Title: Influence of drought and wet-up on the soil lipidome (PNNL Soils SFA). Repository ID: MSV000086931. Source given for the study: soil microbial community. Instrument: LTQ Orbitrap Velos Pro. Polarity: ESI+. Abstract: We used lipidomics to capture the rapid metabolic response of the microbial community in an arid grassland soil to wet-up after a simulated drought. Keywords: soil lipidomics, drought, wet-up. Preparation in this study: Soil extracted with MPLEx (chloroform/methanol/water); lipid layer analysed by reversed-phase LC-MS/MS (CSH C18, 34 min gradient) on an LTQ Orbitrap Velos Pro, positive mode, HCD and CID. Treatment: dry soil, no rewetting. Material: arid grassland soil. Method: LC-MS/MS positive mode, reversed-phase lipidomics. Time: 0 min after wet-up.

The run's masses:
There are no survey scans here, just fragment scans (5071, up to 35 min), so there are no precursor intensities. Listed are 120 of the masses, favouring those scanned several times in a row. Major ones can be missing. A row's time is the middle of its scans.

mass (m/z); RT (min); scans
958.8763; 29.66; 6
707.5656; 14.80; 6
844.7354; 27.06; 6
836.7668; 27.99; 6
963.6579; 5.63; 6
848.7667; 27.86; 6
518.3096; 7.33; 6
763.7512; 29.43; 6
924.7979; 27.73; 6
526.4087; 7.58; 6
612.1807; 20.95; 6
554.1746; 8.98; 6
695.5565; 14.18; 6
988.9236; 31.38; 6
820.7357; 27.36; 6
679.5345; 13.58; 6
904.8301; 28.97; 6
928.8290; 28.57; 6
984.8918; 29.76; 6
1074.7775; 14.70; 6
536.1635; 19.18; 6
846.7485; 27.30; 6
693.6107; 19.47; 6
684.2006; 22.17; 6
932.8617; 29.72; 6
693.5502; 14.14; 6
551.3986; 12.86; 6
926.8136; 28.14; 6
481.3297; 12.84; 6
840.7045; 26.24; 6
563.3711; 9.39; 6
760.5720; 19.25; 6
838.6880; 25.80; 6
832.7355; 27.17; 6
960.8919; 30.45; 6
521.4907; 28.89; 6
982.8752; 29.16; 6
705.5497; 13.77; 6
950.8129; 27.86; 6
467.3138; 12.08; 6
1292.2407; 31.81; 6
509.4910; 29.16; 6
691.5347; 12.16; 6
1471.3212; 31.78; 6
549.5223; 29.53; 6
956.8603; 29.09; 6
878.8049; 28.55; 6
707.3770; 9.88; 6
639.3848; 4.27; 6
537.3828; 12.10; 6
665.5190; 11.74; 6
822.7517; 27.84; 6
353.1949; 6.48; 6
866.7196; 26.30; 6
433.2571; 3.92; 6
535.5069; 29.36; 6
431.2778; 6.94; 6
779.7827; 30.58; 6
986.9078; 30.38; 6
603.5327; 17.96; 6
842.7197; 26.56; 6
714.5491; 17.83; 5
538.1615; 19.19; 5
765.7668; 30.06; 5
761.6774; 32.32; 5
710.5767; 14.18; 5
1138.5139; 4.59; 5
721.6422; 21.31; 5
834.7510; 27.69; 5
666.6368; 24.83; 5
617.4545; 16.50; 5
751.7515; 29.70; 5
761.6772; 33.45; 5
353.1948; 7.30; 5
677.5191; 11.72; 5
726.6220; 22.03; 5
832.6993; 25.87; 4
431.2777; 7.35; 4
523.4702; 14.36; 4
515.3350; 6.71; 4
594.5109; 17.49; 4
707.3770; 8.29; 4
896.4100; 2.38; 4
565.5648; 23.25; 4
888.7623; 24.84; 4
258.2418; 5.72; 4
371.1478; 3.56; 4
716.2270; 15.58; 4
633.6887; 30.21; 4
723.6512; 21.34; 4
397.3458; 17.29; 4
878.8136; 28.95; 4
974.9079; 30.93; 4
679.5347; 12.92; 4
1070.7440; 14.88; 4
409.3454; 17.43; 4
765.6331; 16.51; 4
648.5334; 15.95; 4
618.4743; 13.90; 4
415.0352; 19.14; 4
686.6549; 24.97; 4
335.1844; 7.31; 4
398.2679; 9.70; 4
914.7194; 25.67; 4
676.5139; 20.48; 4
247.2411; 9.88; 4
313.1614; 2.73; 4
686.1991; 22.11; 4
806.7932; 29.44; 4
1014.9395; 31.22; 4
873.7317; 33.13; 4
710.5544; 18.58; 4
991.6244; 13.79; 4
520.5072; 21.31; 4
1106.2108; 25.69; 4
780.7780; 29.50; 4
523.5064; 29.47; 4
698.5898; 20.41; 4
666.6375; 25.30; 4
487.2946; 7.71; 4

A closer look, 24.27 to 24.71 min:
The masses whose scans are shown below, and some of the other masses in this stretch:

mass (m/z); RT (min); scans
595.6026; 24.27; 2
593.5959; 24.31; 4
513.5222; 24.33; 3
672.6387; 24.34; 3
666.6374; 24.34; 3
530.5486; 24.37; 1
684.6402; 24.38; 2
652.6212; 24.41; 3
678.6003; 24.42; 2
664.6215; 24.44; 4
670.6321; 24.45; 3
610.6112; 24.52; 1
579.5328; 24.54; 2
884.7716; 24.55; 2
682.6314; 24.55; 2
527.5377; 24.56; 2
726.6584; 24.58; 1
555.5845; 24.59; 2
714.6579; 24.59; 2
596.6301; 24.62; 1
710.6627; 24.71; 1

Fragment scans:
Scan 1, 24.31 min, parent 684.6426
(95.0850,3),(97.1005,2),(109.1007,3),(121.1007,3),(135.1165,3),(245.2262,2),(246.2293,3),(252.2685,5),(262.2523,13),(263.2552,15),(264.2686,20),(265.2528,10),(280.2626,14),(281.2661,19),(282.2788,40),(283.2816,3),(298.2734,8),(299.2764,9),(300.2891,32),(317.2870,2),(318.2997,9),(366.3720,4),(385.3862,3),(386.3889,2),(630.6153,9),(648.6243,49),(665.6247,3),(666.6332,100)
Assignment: Losses from the precursor: H2O to 666.6332, 2 H2O to 648.6243.

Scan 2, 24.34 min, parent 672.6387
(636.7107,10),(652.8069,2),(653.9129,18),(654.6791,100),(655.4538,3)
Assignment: Best ion formula, uncertain: C41H84NO5+. The selected precursor is its M+2 isotope peak.

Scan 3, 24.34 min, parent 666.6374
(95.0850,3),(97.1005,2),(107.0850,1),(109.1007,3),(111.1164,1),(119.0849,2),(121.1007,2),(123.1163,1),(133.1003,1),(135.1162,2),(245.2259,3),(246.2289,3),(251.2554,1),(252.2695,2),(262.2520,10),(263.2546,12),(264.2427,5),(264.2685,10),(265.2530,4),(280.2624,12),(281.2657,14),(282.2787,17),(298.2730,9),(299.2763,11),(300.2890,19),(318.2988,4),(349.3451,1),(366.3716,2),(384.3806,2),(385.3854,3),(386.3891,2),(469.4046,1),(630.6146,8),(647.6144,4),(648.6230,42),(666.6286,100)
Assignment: Losses from the precursor: 2 H2O to 630.6146. Small ions: 121.1007 C9H13+, 109.1007 C8H13+, 95.0850 C7H11+.

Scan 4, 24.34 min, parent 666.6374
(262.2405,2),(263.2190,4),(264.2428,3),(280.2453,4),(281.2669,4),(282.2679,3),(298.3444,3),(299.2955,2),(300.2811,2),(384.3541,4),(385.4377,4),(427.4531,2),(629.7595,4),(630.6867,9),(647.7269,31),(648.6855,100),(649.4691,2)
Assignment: Best ion formula, uncertain: C42H84NO4+. A better scan would help confirm this. Much of the strong signal is not assigned to this ion.

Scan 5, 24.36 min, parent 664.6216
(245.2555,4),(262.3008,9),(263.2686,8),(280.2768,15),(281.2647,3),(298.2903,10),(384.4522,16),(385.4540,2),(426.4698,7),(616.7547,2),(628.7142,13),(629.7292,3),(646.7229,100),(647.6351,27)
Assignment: The ion is C42H82NO4+. A better scan would help confirm this. Much of the strong signal is not assigned to this ion.

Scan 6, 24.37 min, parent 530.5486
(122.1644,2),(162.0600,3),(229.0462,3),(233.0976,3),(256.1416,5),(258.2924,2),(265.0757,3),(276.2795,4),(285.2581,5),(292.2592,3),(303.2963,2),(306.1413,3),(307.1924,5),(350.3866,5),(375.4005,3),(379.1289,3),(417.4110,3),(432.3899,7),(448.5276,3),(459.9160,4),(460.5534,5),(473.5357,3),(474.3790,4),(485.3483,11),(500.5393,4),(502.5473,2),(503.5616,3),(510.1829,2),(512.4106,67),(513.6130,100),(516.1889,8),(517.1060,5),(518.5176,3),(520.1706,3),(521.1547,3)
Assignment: The ion is C33H72NO3+. This ion alone may not settle the call.

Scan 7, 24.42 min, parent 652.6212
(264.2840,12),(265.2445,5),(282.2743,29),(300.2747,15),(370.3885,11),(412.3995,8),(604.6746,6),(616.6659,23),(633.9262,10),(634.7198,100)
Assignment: Best ion formula, uncertain: C41H82NO4+. Much of the strong signal is not assigned to this ion.

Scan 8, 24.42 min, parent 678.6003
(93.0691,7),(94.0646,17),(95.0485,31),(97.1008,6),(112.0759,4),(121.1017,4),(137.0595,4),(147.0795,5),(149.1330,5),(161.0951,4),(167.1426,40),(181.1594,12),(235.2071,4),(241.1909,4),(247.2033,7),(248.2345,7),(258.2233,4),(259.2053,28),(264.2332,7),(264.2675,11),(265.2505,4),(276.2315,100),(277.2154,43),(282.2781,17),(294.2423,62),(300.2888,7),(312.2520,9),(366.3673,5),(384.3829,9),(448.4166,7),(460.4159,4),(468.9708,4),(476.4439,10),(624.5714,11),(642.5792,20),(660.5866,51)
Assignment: C42H80NO5+; most likely C42H79NO5 as [M+H]+. No structure assigned. Estimated probability 0.77.
Peaks:
- m/z 642.5792 C42H76NO3+ (loss of 2 H2O)
- m/z 624.5714 C42H74NO2+ (loss of 3 H2O)
- m/z 476.4439 C31H58NO2+
- m/z 384.3829 C24H50NO2+
- m/z 312.2520 C18H34NO3+
- m/z 300.2888 C18H38NO2+
- m/z 294.2423 C18H32NO2+
- m/z 282.2781 C18H36NO+
- m/z 277.2154 C18H29O2+
- m/z 276.2315 C18H30NO+
- m/z 264.2675 C18H34N+
- m/z 259.2053 C18H27O+
- m/z 167.1426 C11H19O+
- m/z 161.0951 C11H13O+
- m/z 147.0795 C10H11O+
- m/z 112.0759 C6H10NO+
- m/z 97.1008 C7H13+
- m/z 95.0485 C6H7O+
- m/z 94.0646 C6H8N+
- m/z 93.0691 C7H9+

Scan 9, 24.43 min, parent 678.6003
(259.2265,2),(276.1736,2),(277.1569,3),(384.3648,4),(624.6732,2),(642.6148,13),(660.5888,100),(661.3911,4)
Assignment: C42H80NO5+; most likely C42H79NO5 as [M+H]+. No structure assigned. A better scan would help confirm this. Estimated probability 0.72.
Peaks:
- m/z 660.5888 C42H78NO4+ (loss of H2O)

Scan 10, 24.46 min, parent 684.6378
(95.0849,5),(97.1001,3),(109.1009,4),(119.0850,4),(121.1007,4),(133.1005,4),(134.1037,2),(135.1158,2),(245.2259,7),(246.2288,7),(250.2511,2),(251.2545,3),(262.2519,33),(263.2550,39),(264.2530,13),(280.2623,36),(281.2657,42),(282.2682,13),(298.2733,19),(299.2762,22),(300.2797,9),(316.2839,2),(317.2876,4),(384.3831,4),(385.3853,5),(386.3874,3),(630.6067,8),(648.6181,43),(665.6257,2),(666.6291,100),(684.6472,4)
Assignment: The ion is C42H84NO5+. The selected precursor is its M+2 isotope peak.

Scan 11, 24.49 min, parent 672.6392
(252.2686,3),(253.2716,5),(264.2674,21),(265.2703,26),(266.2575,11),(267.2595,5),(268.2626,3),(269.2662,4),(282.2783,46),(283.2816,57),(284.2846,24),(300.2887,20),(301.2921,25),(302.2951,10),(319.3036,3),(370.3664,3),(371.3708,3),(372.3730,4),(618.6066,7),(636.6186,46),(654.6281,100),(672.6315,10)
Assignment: Best ion formula, uncertain: C41H84NO5+. The selected precursor is its M+2 isotope peak.

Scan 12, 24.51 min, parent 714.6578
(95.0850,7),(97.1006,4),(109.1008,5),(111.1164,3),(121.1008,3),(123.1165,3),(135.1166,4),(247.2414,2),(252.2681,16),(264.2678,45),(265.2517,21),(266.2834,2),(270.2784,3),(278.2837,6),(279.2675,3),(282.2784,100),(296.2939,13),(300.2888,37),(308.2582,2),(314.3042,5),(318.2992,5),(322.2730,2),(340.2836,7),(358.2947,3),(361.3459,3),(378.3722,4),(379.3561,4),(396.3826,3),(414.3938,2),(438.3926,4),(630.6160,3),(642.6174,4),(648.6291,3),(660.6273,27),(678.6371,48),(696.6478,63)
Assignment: Tentatively the lipid Cer 43:0;O5 (C43H87NO6, [M+H]+). Estimated probability 0.59.
Peaks:
- m/z 696.6478 C43H86NO5+ (loss of H2O)
- m/z 678.6371 C43H84NO4+ (loss of 2 H2O)
- m/z 660.6273 C43H82NO3+ (loss of 3 H2O)
- m/z 642.6174 C43H80NO2+
- m/z 340.2836 C20H38NO3+
- m/z 318.2992 C18H40NO3+
- m/z 314.3042 C19H40NO2+
- m/z 300.2888 C18H38NO2+
- m/z 296.2939 C19H38NO+
- m/z 282.2784 C18H36NO+
- m/z 278.2837 C19H36N+
- m/z 265.2517 C18H33O+
- m/z 264.2678 C18H34N+
- m/z 252.2681 C17H34N+
- m/z 109.1008 C8H13+
- m/z 97.1006 C7H13+
- m/z 95.0850 C7H11+

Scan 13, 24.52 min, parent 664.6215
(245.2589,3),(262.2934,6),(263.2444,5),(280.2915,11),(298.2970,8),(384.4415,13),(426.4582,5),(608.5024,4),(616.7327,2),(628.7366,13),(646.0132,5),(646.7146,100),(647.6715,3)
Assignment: The ion is C42H82NO4+. A better scan would help confirm this. Much of the strong signal is not assigned to this ion.

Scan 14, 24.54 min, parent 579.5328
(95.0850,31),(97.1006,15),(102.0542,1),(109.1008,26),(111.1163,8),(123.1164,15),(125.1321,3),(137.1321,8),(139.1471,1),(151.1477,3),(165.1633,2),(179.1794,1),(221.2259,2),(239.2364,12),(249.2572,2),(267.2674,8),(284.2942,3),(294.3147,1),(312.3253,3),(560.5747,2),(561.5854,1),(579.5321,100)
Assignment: Best ion formula, uncertain: C37H71O4+.
Peaks:
- m/z 579.5321 C37H71O4+ precursor
- m/z 267.2674 C18H35O+
- m/z 249.2572 C18H33+
- m/z 239.2364 C16H31O+
- m/z 221.2259 C16H29+
- m/z 165.1633 C12H21+
- m/z 151.1477 C11H19+
- m/z 137.1321 C10H17+
- m/z 125.1321 C9H17+
- m/z 123.1164 C9H15+
- m/z 111.1163 C8H15+
- m/z 109.1008 C8H13+
- m/z 97.1006 C7H13+
- m/z 95.0850 C7H11+

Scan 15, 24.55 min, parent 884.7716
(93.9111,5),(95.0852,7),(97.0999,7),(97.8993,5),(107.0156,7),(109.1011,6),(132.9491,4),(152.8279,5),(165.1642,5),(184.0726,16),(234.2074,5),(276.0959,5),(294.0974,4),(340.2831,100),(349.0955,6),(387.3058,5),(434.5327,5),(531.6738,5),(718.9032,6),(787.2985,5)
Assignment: Small ions: 109.1011 C8H13+, 95.0852 C7H11+.

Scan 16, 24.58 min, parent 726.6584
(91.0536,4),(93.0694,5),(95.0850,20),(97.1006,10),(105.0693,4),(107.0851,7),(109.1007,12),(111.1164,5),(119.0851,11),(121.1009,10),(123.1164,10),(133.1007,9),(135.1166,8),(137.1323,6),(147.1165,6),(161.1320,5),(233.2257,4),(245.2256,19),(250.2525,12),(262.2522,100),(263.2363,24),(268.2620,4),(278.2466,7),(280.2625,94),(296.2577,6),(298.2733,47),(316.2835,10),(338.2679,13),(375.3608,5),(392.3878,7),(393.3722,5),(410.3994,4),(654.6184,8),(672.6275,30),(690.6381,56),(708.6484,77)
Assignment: Tentatively the lipid Cer 44:1;O5 (C44H87NO6, [M+H]+). Estimated probability 0.69.
Peaks:
- m/z 708.6484 C44H86NO5+ (loss of H2O)
- m/z 690.6381 C44H84NO4+ (loss of 2 H2O)
- m/z 672.6275 C44H82NO3+ (loss of 3 H2O)
- m/z 654.6184 C44H80NO2+
- m/z 393.3722 C26H49O2+
- m/z 392.3878 C26H50NO+
- m/z 375.3608 C26H47O+
- m/z 338.2679 C20H36NO3+
- m/z 316.2835 C18H38NO3+
- m/z 298.2733 C18H36NO2+
- m/z 296.2577 C18H34NO2+
- m/z 280.2625 C18H34NO+
- m/z 278.2466 C18H32NO+
- m/z 263.2363 C18H31O+
- m/z 262.2522 C18H32N+
- m/z 250.2525 C17H32N+
- m/z 245.2256 C18H29+
- m/z 233.2257 C17H29+
- m/z 161.1320 C12H17+
- m/z 147.1165 C11H15+
- m/z 137.1323 C10H17+
- m/z 135.1166 C10H15+
- m/z 133.1007 C10H13+
- m/z 123.1164 C9H15+
- m/z 121.1009 C9H13+
- m/z 119.0851 C9H11+
- m/z 111.1164 C8H15+
- m/z 109.1007 C8H13+
- m/z 107.0851 C8H11+
- m/z 105.0693 C8H9+
- m/z 97.1006 C7H13+
- m/z 95.0850 C7H11+
- m/z 93.0694 C7H9+
- m/z 91.0536 C7H7+

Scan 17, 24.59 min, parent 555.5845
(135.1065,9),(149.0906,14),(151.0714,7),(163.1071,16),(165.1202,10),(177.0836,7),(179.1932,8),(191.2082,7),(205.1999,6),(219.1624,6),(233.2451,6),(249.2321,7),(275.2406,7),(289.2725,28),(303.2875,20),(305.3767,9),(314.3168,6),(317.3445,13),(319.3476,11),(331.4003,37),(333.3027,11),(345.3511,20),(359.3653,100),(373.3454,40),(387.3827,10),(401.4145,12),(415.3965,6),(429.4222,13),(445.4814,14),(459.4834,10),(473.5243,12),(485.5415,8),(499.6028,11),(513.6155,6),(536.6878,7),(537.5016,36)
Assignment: Best ion formula, uncertain: C40H75+. Much of the strong signal is not assigned to this ion.

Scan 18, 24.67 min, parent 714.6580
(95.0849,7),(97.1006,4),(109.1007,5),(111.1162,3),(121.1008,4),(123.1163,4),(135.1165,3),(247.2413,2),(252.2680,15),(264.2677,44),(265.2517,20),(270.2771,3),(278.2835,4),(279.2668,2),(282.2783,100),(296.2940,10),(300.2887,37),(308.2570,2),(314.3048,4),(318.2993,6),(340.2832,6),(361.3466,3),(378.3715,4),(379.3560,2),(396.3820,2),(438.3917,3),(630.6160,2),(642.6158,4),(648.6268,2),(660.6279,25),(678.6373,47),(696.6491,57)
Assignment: Tentatively the lipid Cer 43:0;O5 (C43H87NO6, [M+H]+). Estimated probability 0.59.
Peaks:
- m/z 696.6491 C43H86NO5+ (loss of H2O)
- m/z 678.6373 C43H84NO4+ (loss of 2 H2O)
- m/z 660.6279 C43H82NO3+ (loss of 3 H2O)
- m/z 642.6158 C43H80NO2+
- m/z 340.2832 C20H38NO3+
- m/z 318.2993 C18H40NO3+
- m/z 300.2887 C18H38NO2+
- m/z 296.2940 C19H38NO+
- m/z 282.2783 C18H36NO+
- m/z 278.2835 C19H36N+
- m/z 265.2517 C18H33O+
- m/z 264.2677 C18H34N+
- m/z 252.2680 C17H34N+
- m/z 109.1007 C8H13+
- m/z 97.1006 C7H13+
- m/z 95.0849 C7H11+

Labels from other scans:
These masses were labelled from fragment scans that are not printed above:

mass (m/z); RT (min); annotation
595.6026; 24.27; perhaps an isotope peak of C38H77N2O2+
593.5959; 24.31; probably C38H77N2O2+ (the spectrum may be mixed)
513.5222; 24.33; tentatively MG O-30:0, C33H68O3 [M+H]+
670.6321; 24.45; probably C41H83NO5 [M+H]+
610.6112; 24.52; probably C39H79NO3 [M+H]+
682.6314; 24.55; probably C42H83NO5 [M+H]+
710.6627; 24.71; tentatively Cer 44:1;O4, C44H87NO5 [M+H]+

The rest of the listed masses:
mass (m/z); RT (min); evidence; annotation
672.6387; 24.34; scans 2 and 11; perhaps an isotope peak of C41H84NO5+
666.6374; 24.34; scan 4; tentatively C42H84NO4+ (the spectrum may be mixed)
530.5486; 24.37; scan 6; probably C33H72NO3+
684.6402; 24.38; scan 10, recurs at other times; perhaps an isotope peak of C42H84NO5+ (perhaps background, or a peak's tail)
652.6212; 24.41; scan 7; tentatively C41H82NO4+ (the spectrum may be mixed)
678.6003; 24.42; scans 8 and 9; probably C42H79NO5 [M+H]+
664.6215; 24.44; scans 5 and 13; probably C42H82NO4+ (the spectrum may be mixed)
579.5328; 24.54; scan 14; tentatively C37H71O4+
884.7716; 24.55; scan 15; unknown
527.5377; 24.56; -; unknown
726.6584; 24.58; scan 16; tentatively Cer 44:1;O5, C44H87NO6 [M+H]+
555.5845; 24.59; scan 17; tentatively C40H75+ (the spectrum may be mixed)
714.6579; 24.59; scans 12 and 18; tentatively Cer 43:0;O5, C43H87NO6 [M+H]+
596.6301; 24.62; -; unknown